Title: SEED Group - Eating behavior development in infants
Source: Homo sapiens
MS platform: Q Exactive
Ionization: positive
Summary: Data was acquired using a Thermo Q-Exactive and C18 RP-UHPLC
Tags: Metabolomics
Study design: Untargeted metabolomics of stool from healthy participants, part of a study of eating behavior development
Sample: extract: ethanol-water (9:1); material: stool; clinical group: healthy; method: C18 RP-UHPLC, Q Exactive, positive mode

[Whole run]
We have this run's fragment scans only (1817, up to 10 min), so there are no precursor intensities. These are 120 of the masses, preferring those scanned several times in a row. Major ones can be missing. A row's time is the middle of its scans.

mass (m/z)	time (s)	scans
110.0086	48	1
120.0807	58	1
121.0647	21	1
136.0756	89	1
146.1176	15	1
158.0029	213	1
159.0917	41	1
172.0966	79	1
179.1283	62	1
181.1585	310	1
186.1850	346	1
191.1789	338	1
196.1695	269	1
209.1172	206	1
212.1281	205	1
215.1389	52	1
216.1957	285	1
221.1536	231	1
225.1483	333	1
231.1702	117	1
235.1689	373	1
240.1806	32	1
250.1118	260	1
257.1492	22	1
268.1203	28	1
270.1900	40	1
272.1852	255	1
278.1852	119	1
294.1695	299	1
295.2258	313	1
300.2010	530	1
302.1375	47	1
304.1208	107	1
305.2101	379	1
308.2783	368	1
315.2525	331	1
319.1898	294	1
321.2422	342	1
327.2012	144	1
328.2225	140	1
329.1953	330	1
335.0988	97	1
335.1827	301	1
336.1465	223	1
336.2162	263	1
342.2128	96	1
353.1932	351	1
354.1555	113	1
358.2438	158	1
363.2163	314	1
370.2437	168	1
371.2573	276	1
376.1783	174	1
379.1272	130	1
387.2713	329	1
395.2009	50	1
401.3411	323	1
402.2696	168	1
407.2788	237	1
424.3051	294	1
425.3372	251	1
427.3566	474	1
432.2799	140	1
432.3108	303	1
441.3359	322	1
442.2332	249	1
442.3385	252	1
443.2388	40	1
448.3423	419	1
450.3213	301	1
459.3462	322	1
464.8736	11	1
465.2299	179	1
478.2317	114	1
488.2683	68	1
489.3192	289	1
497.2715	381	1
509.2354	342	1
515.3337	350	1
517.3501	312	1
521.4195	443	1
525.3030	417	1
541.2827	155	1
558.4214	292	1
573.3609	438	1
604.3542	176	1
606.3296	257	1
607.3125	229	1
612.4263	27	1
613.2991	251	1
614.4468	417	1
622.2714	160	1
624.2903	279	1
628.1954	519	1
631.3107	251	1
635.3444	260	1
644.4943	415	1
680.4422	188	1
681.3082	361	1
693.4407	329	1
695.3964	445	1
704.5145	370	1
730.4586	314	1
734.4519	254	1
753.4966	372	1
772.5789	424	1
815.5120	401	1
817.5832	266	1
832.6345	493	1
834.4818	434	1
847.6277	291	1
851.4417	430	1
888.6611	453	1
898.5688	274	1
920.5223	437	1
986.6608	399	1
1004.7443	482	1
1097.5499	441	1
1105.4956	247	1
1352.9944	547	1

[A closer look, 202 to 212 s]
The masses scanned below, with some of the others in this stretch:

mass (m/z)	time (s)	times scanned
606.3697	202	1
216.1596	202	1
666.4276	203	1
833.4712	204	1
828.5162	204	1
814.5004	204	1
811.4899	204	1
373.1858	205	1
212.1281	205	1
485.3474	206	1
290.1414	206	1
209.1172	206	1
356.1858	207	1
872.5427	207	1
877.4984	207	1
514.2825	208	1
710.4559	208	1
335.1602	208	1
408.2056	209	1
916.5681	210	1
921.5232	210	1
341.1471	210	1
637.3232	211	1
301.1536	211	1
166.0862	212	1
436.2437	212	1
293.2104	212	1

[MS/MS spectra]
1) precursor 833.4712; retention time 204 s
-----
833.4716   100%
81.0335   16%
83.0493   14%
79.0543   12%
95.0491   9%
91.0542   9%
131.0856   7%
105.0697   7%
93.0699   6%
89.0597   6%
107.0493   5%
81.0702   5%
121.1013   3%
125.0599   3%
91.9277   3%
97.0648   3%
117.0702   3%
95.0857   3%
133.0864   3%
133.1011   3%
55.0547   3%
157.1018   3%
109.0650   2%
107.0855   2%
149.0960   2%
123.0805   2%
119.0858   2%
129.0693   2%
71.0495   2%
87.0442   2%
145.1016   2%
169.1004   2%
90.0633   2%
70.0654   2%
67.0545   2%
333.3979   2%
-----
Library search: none. No formula scored well. Low-mass fragments fit 169.1004 C13H13+, 157.1018 C12H13+, 149.0960 C10H13O+, 145.1016 C11H13+, 133.1011 C10H13+, 133.0864 C6H13O3+, 131.0856 C10H11+, 129.0693 C10H9+, 125.0599 C7H9O2+, 123.0805 C8H11O+, 119.0858 C9H11+, 117.0702 C9H9+, 109.0650 C7H9O+, 107.0855 C8H11+, 107.0493 C7H7O+, 105.0697 C8H9+, 97.0648 C6H9O+, 95.0857 C7H11+, 95.0491 C6H7O+, 93.0699 C7H9+, 91.0542 C7H7+, 89.0597 C4H9O2+, 87.0442 C4H7O2+, 83.0493 C5H7O+, 81.0702 C6H9+, 81.0335 C5H5O+, 79.0543 C6H7+, 71.0495 C4H7O+, 70.0654 C4H8N+, 67.0545 C5H7+, 55.0547 C4H7+.

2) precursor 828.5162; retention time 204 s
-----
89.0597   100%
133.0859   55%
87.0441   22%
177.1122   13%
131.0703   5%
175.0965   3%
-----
Likely OCCOCCOCCOCCOCCOCCOCCOCCOCCOCCOCCOCCOCCOCCOCCOCCOCCOCCO (C36H74O19, [M+NH4]+).
Chance of each structure for C36H74O19 [M+NH4]+: OCCOCCOCCOCCOCCOCCOCCOCCOCCOCCOCCOCCOCCOCCOCCOCCOCCOCCO 70%; not listed 30%
Assigned peaks: m/z 177.1122 C8H17O4+ (piece *CCOCCOCCOCCO); m/z 133.0859 C6H13O3+ (piece *CCOCCOCCO); m/z 131.0703 C6H11O3+; m/z 89.0597 C4H9O2+ (piece *CCOCCO); m/z 87.0441 C4H7O2+

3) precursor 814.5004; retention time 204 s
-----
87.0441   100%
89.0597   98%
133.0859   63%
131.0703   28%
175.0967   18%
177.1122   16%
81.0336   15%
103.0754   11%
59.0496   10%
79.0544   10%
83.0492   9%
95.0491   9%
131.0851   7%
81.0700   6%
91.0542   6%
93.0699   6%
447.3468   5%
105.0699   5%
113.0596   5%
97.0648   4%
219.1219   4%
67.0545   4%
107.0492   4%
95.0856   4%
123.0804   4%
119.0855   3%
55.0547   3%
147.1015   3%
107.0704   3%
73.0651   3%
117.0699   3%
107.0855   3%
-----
Likely formula C35H72O19 ([M+NH4]+, ion C35H76NO19+). This scan alone may not settle the call.
Chance of each structure for C35H72O19 [M+NH4]+: OCCOCCOCCOCCOCCOCCOCCOCCOCCOCCOCCOCCOCCOCCOCCOCCOCC(O)CO (in silico) 6%; OCCOCCOCCOCCOCC(COCCOCCOCCO)(COCCOCCOCCOCCO)COCCOCCOCCOCCO 4%; not listed 90%
Assigned peaks: m/z 447.3468 C28H47O4+; m/z 219.1219 C10H19O5+; m/z 177.1122 C8H17O4+; m/z 175.0967 C8H15O4+; m/z 133.0859 C6H13O3+; m/z 131.0851 C10H11+; m/z 131.0703 C6H11O3+; m/z 113.0596 C6H9O2+; m/z 105.0699 C8H9+; m/z 103.0754 C5H11O2+; m/z 97.0648 C6H9O+; m/z 95.0491 C6H7O+; m/z 93.0699 C7H9+; m/z 91.0542 C7H7+; m/z 89.0597 C4H9O2+; m/z 87.0441 C4H7O2+; m/z 83.0492 C5H7O+; m/z 81.0700 C6H9+; m/z 81.0336 C5H5O+; m/z 79.0544 C6H7+; m/z 67.0545 C5H7+; m/z 59.0496 C3H7O+

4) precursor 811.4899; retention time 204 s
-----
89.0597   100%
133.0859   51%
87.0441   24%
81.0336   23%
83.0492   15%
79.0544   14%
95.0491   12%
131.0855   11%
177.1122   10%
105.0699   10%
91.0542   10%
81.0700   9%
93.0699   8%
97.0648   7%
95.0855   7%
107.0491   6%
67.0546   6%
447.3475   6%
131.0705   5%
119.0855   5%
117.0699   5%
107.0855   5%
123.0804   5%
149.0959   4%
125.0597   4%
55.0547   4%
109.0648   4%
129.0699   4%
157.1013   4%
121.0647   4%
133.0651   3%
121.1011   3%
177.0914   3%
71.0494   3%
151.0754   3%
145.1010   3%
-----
Elutes with scan 2, and together they fit one molecule, C36H74O19, as [M+NH4]+ there and [M+H]+ here. That would make the ion C36H75O19+.
Chance of each structure for C36H74O19 [M+H]+: OCCOCCOCCOCCOCCOCCOCCOCCOCCOCCOCCOCCOCCOCCOCCOCCOCCOCCO 28%; not listed 72%
Assigned peaks: m/z 177.1122 C8H17O4+; m/z 149.0959 C10H13O+; m/z 133.0859 C6H13O3+; m/z 131.0855 C10H11+; m/z 131.0705 C6H11O3+; m/z 129.0699 C10H9+; m/z 125.0597 C7H9O2+; m/z 123.0804 C8H11O+; m/z 119.0855 C9H11+; m/z 117.0699 C9H9+; m/z 109.0648 C7H9O+; m/z 107.0855 C8H11+; m/z 107.0491 C7H7O+; m/z 105.0699 C8H9+; m/z 97.0648 C6H9O+; m/z 95.0855 C7H11+; m/z 95.0491 C6H7O+; m/z 93.0699 C7H9+; m/z 91.0542 C7H7+; m/z 89.0597 C4H9O2+; m/z 87.0441 C4H7O2+; m/z 83.0492 C5H7O+; m/z 81.0700 C6H9+; m/z 81.0336 C5H5O+; m/z 79.0544 C6H7+; m/z 67.0546 C5H7+; m/z 55.0547 C4H7+

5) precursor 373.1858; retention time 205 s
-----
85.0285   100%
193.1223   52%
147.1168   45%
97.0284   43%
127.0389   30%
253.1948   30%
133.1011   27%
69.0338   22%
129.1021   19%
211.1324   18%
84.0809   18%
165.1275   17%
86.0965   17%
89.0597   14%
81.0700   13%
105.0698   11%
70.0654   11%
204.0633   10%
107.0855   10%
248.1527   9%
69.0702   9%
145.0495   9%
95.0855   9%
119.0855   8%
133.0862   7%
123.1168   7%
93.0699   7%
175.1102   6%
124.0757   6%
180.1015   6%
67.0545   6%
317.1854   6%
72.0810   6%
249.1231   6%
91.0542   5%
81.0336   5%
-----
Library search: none. No formula scored well. Neutral losses: C6H10O5 to 211.1324, C6H12O6 to 193.1223. Low-mass fragments fit 165.1275 C11H17O+, 147.1168 C11H15+, 133.1011 C10H13+, 133.0862 C6H13O3+, 129.1021 C6H13N2O+, 127.0389 C6H7O3+, 124.0757 C7H10NO+, 123.1168 C9H15+, 119.0855 C9H11+, 107.0855 C8H11+, 105.0698 C8H9+, 97.0284 C5H5O2+, 95.0855 C7H11+, 93.0699 C7H9+, 91.0542 C7H7+, 89.0597 C4H9O2+, 86.0965 C5H12N+, 85.0285 C4H5O2+, 84.0809 C5H10N+, 81.0700 C6H9+, 81.0336 C5H5O+, 72.0810 C4H10N+, 70.0654 C4H8N+, 69.0702 C5H9+, 69.0338 C4H5O+, 67.0545 C5H7+.

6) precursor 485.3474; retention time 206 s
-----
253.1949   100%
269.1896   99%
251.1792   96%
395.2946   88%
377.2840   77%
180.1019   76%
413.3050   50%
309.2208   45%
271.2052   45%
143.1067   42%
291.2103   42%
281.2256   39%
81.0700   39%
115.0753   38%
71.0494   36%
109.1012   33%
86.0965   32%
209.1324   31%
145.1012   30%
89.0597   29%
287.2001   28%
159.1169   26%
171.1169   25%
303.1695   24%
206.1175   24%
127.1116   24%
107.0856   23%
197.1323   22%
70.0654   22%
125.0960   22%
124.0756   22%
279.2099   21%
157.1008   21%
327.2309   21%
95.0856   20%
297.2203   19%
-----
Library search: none. Ranked ion formulas (unconfirmed): C28H45N4O3+, score 0.13. Low-mass fragments fit 171.1169 C13H15+, 159.1169 C12H15+, 157.1008 C12H13+, 145.1012 C11H13+, 143.1067 C8H15O2+, 127.1116 C8H15O+, 125.0960 C8H13O+, 124.0756 C7H10NO+, 115.0753 C6H11O2+, 109.1012 C8H13+, 107.0856 C8H11+, 95.0856 C7H11+, 89.0597 C4H9O2+, 86.0965 C5H12N+, 81.0700 C6H9+, 71.0494 C4H7O+, 70.0654 C4H8N+.

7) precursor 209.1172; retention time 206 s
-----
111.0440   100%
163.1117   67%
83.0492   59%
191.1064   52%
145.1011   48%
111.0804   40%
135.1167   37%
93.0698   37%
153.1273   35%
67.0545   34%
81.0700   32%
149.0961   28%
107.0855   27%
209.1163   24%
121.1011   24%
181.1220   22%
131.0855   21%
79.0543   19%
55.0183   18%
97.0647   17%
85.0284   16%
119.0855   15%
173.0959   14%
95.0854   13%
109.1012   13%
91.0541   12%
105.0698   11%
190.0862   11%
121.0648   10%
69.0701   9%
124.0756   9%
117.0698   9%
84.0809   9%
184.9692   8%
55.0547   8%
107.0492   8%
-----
Composition C12H17O3+; not identified further.
Assigned peaks: m/z 209.1163 precursor; m/z 191.1064 C12H15O2+ loss of H2O; m/z 181.1220 C11H17O2+ loss of CO; m/z 173.0959 C12H13O+ loss of 2 H2O; m/z 163.1117 C11H15O+ loss of CH2O2; m/z 153.1273 C10H17O+ loss of C2O2; m/z 149.0961 C10H13O+ loss of C2H4O2; m/z 145.1011 C11H13+ loss of CH2O2 + H2O; m/z 135.1167 C10H15+ loss of C2H2O3; m/z 131.0855 C10H11+ loss of C2H6O3; m/z 121.0648 C8H9O+ loss of C4H8O2; m/z 119.0855 C9H11+ loss of C3H6O3; m/z 117.0698 C9H9+ loss of C3H8O3; m/z 111.0804 C7H11O+ loss of C5H6O2; m/z 111.0440 C6H7O2+ loss of C6H10O; m/z 109.1012 C8H13+; m/z 107.0855 C8H11+; m/z 107.0492 C7H7O+; m/z 105.0698 C8H9+; m/z 97.0647 C6H9O+; m/z 95.0854 C7H11+; m/z 93.0698 C7H9+; m/z 91.0541 C7H7+; m/z 85.0284 C4H5O2+; m/z 83.0492 C5H7O+; m/z 81.0700 C6H9+; m/z 79.0543 C6H7+; m/z 69.0701 C5H9+; m/z 67.0545 C5H7+; m/z 55.0547 C4H7+; m/z 55.0183 C3H3O+

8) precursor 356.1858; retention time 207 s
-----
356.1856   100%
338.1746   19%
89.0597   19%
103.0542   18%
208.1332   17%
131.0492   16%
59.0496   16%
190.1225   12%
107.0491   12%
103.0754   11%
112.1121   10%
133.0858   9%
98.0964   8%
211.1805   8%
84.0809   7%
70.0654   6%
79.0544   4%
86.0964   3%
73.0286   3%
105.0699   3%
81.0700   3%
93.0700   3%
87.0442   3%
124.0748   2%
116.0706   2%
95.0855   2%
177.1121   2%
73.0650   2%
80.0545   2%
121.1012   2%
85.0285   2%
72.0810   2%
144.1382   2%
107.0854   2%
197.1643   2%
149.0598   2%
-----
Composition C21H26NO4+; not identified further.
Assigned peaks: m/z 356.1856 precursor; m/z 338.1746 C21H24NO3+ loss of H2O; m/z 208.1332 C12H18NO2+; m/z 190.1225 C12H16NO+; m/z 149.0598 C9H9O2+; m/z 144.1382 C8H18NO+; m/z 131.0492 C9H7O+; m/z 124.0748 C7H10NO+; m/z 116.0706 C5H10NO2+; m/z 112.1121 C7H14N+; m/z 107.0854 C8H11+; m/z 107.0491 C7H7O+; m/z 105.0699 C8H9+; m/z 103.0754 C5H11O2+; m/z 103.0542 C8H7+; m/z 98.0964 C6H12N+; m/z 95.0855 C7H11+; m/z 93.0700 C7H9+; m/z 87.0442 C4H7O2+; m/z 86.0964 C5H12N+; m/z 85.0285 C4H5O2+; m/z 84.0809 C5H10N+; m/z 81.0700 C6H9+; m/z 79.0544 C6H7+; m/z 73.0650 C4H9O+; m/z 73.0286 C3H5O2+; m/z 72.0810 C4H10N+; m/z 70.0654 C4H8N+; m/z 59.0496 C3H7O+

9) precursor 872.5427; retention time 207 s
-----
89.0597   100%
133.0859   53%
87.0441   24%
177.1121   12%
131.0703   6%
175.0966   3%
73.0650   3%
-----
Likely OCCOCCOCCOCCOCCOCCOCCOCCOCCOCCOCCOCCOCCOCCOCCOCCOCCOCCOCCO (C38H78O20, [M+NH4]+). Class: Organooxygen compounds.
Chance of each structure for C38H78O20 [M+NH4]+: OCCOCCOCCOCCOCCOCCOCCOCCOCCOCCOCCOCCOCCOCCOCCOCCOCCOCCOCCO 73%; not listed 27%
Assigned peaks: m/z 177.1121 C8H17O4+ (piece *CCOCCOCCOCCO); m/z 133.0859 C6H13O3+ (piece *CCOCCOCCO); m/z 131.0703 C6H11O3+; m/z 89.0597 C4H9O2+ (piece *CCOCCO); m/z 87.0441 C4H7O2+

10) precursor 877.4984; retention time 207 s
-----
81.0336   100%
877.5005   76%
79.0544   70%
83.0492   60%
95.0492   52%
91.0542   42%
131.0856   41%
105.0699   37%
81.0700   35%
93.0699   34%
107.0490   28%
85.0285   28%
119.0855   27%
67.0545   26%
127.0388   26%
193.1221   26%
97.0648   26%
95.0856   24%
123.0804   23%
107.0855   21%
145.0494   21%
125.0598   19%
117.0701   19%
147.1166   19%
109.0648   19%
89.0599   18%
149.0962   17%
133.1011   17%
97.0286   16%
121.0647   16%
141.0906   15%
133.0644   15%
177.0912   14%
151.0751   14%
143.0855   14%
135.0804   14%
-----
Comes out with scan 9, and the two masses fit one molecule, C38H78O20, as [M+NH4]+ there and [M+Na]+ here. Going by this scan only: Likely formula C20H38O10 ([2M+H]+, ion C40H77O20+). Another ion of the same compound would help confirm this.
Assigned peaks: m/z 877.5005 precursor; m/z 193.1221 C12H17O2+; m/z 177.0912 C11H13O2+; m/z 151.0751 C9H11O2+; m/z 149.0962 C10H13O+; m/z 147.1166 C11H15+; m/z 145.0494 C6H9O4+; m/z 143.0855 C11H11+; m/z 141.0906 C8H13O2+; m/z 135.0804 C9H11O+; m/z 133.1011 C10H13+; m/z 133.0644 C9H9O+; m/z 131.0856 C10H11+; m/z 127.0388 C6H7O3+; m/z 125.0598 C7H9O2+; m/z 123.0804 C8H11O+; m/z 121.0647 C8H9O+; m/z 119.0855 C9H11+; m/z 117.0701 C9H9+; m/z 109.0648 C7H9O+; m/z 107.0855 C8H11+; m/z 107.0490 C7H7O+; m/z 105.0699 C8H9+; m/z 97.0648 C6H9O+; m/z 97.0286 C5H5O2+; m/z 95.0856 C7H11+; m/z 95.0492 C6H7O+; m/z 93.0699 C7H9+; m/z 91.0542 C7H7+; m/z 89.0599 C4H9O2+; m/z 85.0285 C4H5O2+; m/z 83.0492 C5H7O+; m/z 81.0700 C6H9+; m/z 81.0336 C5H5O+; m/z 79.0544 C6H7+; m/z 67.0545 C5H7+

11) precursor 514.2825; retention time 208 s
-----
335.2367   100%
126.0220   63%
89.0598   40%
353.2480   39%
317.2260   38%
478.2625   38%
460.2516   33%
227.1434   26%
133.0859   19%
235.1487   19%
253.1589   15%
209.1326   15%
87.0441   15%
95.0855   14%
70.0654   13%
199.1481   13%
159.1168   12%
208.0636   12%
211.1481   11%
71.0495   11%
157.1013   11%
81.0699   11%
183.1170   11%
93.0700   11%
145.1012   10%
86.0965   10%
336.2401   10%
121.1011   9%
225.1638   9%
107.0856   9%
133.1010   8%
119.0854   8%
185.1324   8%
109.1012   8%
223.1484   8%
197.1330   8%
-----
[M+H]+ of C26H43NO7S; best candidate, uncertain: 7-oxo-taurodeoxycholate, CC(CCC(=O)NCCS(=O)(=O)O)C1CCC2C3C(=O)CC4CC(O)CCC4(C)C3CC(O)C12C. Class: Steroids and steroid derivatives.
Chance of each structure for C26H43NO7S [M+H]+: 7-oxo-taurodeoxycholate, CC(CCC(=O)NCCS(=O)(=O)O)C1CCC2C3C(=O)CC4CC(O)CCC4(C)C3CC(O)C12C 52%; not listed 48%
Assigned peaks: m/z 478.2625 C26H40NO5S+ loss of 2 H2O; m/z 460.2516 C26H38NO4S+ loss of 3 H2O; m/z 353.2480 C24H33O2+; m/z 335.2367 C24H31O+; m/z 317.2260 C24H29+; m/z 253.1589 C18H21O+; m/z 235.1487 C18H19+; m/z 227.1434 C16H19O+; m/z 225.1638 C17H21+; m/z 223.1484 C17H19+; m/z 211.1481 C16H19+; m/z 209.1326 C16H17+; m/z 208.0636 C7H14NO4S+; m/z 199.1481 C15H19+; m/z 197.1330 C15H17+; m/z 185.1324 C14H17+; m/z 183.1170 C14H15+; m/z 159.1168 C12H15+; m/z 157.1013 C12H13+; m/z 145.1012 C11H13+; m/z 133.1010 C10H13+; m/z 126.0220 C2H8NO3S+; m/z 119.0854 C9H11+; m/z 109.1012 C8H13+; m/z 107.0856 C8H11+; m/z 95.0855 C7H11+; m/z 93.0700 C7H9+; m/z 87.0441 C4H7O2+; m/z 86.0965 C5H12N+; m/z 81.0699 C6H9+; m/z 71.0495 C4H7O+; m/z 70.0654 C4H8N+

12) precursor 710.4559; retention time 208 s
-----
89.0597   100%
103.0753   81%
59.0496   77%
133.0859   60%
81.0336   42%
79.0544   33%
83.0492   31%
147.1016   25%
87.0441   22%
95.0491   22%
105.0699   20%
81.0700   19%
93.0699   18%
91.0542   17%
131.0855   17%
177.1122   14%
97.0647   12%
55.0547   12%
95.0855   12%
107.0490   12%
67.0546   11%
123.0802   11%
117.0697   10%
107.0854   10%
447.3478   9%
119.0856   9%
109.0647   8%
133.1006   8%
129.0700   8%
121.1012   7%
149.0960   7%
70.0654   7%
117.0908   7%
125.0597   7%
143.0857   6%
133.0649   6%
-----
Likely formula C31H64O16 ([M+NH4]+, ion C31H68NO16+). This scan alone may not settle the call.
Chance of each structure for C31H64O16 [M+NH4]+: COCCOCCOCCOCCOCCOCCOCCOCCOCCOCCOCCOCCOCCOCCOCCO 43%; not listed 57%
Assigned peaks: m/z 177.1122 C8H17O4+; m/z 149.0960 C10H13O+; m/z 147.1016 C7H15O3+; m/z 143.0857 C11H11+; m/z 133.1006 C10H13+; m/z 133.0859 C6H13O3+; m/z 133.0649 C9H9O+; m/z 131.0855 C10H11+; m/z 129.0700 C10H9+; m/z 125.0597 C7H9O2+; m/z 123.0802 C8H11O+; m/z 119.0856 C9H11+; m/z 117.0908 C6H13O2+; m/z 117.0697 C9H9+; m/z 109.0647 C7H9O+; m/z 107.0854 C8H11+; m/z 107.0490 C7H7O+; m/z 105.0699 C8H9+; m/z 103.0753 C5H11O2+; m/z 97.0647 C6H9O+; m/z 95.0855 C7H11+; m/z 95.0491 C6H7O+; m/z 93.0699 C7H9+; m/z 91.0542 C7H7+; m/z 89.0597 C4H9O2+; m/z 87.0441 C4H7O2+; m/z 83.0492 C5H7O+; m/z 81.0700 C6H9+; m/z 81.0336 C5H5O+; m/z 79.0544 C6H7+; m/z 67.0546 C5H7+; m/z 59.0496 C3H7O+; m/z 55.0547 C4H7+

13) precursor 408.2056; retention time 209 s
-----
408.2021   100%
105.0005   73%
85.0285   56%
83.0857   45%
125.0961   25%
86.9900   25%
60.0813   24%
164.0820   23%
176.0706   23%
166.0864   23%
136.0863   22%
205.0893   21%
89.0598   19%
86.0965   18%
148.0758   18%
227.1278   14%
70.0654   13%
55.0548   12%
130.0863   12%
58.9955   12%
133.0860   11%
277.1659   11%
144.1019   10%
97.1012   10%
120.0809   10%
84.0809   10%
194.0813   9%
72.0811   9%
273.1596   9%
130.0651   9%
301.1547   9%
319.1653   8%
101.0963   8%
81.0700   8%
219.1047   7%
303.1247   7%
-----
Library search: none. Ranked ion formulas (unconfirmed): C18H34NO7S+, score 0.20. Low-mass fragments fit 144.1019 C7H14NO2+, 136.0863 C7H10N3+, 133.0860 C6H13O3+, 130.0863 C6H12NO2+, 130.0651 C9H8N+, 125.0961 C8H13O+, 120.0809 C8H10N+, 101.0963 C6H13O+, 97.1012 C7H13+, 89.0598 C4H9O2+, 86.0965 C5H12N+, 85.0285 C4H5O2+, 84.0809 C5H10N+, 83.0857 C6H11+, 81.0700 C6H9+, 72.0811 C4H10N+, 70.0654 C4H8N+, 60.0813 C3H10N+, 55.0548 C4H7+.

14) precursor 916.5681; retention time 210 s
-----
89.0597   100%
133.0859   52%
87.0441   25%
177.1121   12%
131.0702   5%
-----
Likely OCCOCCOCCOCCOCCOCCOCCOCCOCCOCCOCCOCCOCCOCCOCCOCCOCCOCCOCCOCCO (C40H82O21, [M+NH4]+).
Chance of each structure for C40H82O21 [M+NH4]+: OCCOCCOCCOCCOCCOCCOCCOCCOCCOCCOCCOCCOCCOCCOCCOCCOCCOCCOCCOCCO 77%; not listed 23%
Assigned peaks: m/z 177.1121 C8H17O4+ (piece *CCOCCOCCOCCO); m/z 133.0859 C6H13O3+ (piece *CCOCCOCCO); m/z 131.0702 C6H11O3+; m/z 89.0597 C4H9O2+ (piece *CCOCCO); m/z 87.0441 C4H7O2+

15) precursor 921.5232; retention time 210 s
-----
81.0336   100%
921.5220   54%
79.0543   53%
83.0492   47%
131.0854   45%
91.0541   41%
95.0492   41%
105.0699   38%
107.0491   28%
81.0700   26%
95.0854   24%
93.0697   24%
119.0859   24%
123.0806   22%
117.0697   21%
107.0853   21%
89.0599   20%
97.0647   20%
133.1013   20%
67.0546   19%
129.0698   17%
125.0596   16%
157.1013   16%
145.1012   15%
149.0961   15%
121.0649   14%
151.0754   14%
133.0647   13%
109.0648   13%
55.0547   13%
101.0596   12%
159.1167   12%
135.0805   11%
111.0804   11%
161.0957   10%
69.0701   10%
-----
Comes out with scan 14, and together they fit one molecule, C40H82O21, as [M+NH4]+ there and [M+Na]+ here. [M+Na]+ of C40H82O21; best candidate, uncertain: OCCOCCOCCOCCOCCOCCOCCOCCOCCOCCOCCOCCOCCOCCOCCOCCOCCOCCOCCOCCO. This scan alone may not settle the call.
Chance of each structure for C40H82O21 [M+Na]+: OCCOCCOCCOCCOCCOCCOCCOCCOCCOCCOCCOCCOCCOCCOCCOCCOCCOCCOCCOCCO 60%; not listed 40%
Assigned peaks: m/z 921.5220 precursor; m/z 161.0957 C11H13O+; m/z 159.1167 C12H15+; m/z 157.1013 C12H13+; m/z 151.0754 C9H11O2+; m/z 149.0961 C10H13O+; m/z 145.1012 C11H13+; m/z 135.0805 C9H11O+; m/z 133.1013 C10H13+; m/z 133.0647 C9H9O+; m/z 131.0854 C10H11+; m/z 129.0698 C10H9+; m/z 125.0596 C7H9O2+; m/z 123.0806 C8H11O+; m/z 121.0649 C8H9O+; m/z 119.0859 C9H11+; m/z 117.0697 C9H9+; m/z 111.0804 C7H11O+; m/z 109.0648 C7H9O+; m/z 107.0853 C8H11+; m/z 107.0491 C7H7O+; m/z 105.0699 C8H9+; m/z 101.0596 C5H9O2+; m/z 97.0647 C6H9O+; m/z 95.0854 C7H11+; m/z 95.0492 C6H7O+; m/z 93.0697 C7H9+; m/z 91.0541 C7H7+; m/z 89.0599 C4H9O2+; m/z 83.0492 C5H7O+; m/z 81.0700 C6H9+; m/z 81.0336 C5H5O+; m/z 79.0543 C6H7+; m/z 69.0701 C5H9+; m/z 67.0546 C5H7+; m/z 55.0547 C4H7+

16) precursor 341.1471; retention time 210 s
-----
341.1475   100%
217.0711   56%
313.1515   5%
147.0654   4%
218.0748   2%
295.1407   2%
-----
Best ion formula, uncertain: C17H22N2NaO4+. This scan alone may not settle the call.
Assigned peaks: m/z 341.1475 precursor; m/z 313.1515 C16H22N2NaO3+ loss of CO; m/z 217.0711 C10H12NNaO3+•; m/z 147.0654 C6H11O4+

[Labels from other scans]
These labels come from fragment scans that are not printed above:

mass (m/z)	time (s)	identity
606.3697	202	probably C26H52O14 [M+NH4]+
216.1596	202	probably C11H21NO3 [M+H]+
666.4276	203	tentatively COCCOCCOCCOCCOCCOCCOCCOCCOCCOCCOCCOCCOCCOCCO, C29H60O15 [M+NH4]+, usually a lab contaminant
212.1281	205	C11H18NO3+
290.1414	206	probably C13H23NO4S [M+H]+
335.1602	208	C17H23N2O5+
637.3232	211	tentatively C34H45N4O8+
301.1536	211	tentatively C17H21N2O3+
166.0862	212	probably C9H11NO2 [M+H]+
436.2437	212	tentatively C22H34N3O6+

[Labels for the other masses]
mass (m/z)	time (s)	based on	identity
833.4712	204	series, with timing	probably [M+Na]+ of the molecule that gives 828.5162 (C36H74O19), usually a lab contaminant
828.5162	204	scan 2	likely OCCOCCOCCOCCOCCOCCOCCOCCOCCOCCOCCOCCOCCOCCOCCOCCOCCOCCO, C36H74O19 [M+NH4]+, usually a lab contaminant
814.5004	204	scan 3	probably C35H72O19 [M+NH4]+
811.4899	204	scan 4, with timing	probably [M+H]+ of the molecule that gives 828.5162 (C36H74O19), usually a lab contaminant
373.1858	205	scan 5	unknown
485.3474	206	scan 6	unknown
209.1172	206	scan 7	C12H17O3+
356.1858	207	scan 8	C21H26NO4+
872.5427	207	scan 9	likely OCCOCCOCCOCCOCCOCCOCCOCCOCCOCCOCCOCCOCCOCCOCCOCCOCCOCCOCCO, C38H78O20 [M+NH4]+, usually a lab contaminant
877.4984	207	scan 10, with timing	probably C20H38O10 [2M+H]+, though it may just be [M+Na]+ of the molecule that gives 872.5427 (C38H78O20), usually a lab contaminant
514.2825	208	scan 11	tentatively 7-oxo-taurodeoxycholate, C26H43NO7S [M+H]+
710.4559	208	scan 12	probably C31H64O16 [M+NH4]+, in a PEG-type series, so probably a contaminant
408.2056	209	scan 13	unknown
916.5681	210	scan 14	likely OCCOCCOCCOCCOCCOCCOCCOCCOCCOCCOCCOCCOCCOCCOCCOCCOCCOCCOCCOCCO, C40H82O21 [M+NH4]+, usually a lab contaminant
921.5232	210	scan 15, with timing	probably [M+Na]+ of the molecule that gives 916.5681 (C40H82O21), usually a lab contaminant
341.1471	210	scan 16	tentatively C17H22N2NaO4+
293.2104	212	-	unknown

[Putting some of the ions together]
- At 204 s, 3 masses probably come from one molecule, likely OCCOCCOCCOCCOCCOCCOCCOCCOCCOCCOCCOCCOCCOCCOCCOCCOCCOCCO (C36H74O19), usually a lab contaminant: 828.5162 [M+NH4]+, 811.4899 [M+H]+ and 833.4712 [M+Na]+.
- At 210 s, 2 masses probably come from one molecule, likely OCCOCCOCCOCCOCCOCCOCCOCCOCCOCCOCCOCCOCCOCCOCCOCCOCCOCCOCCOCCO (C40H82O21), usually a lab contaminant: 916.5681 [M+NH4]+ and 921.5232 [M+Na]+.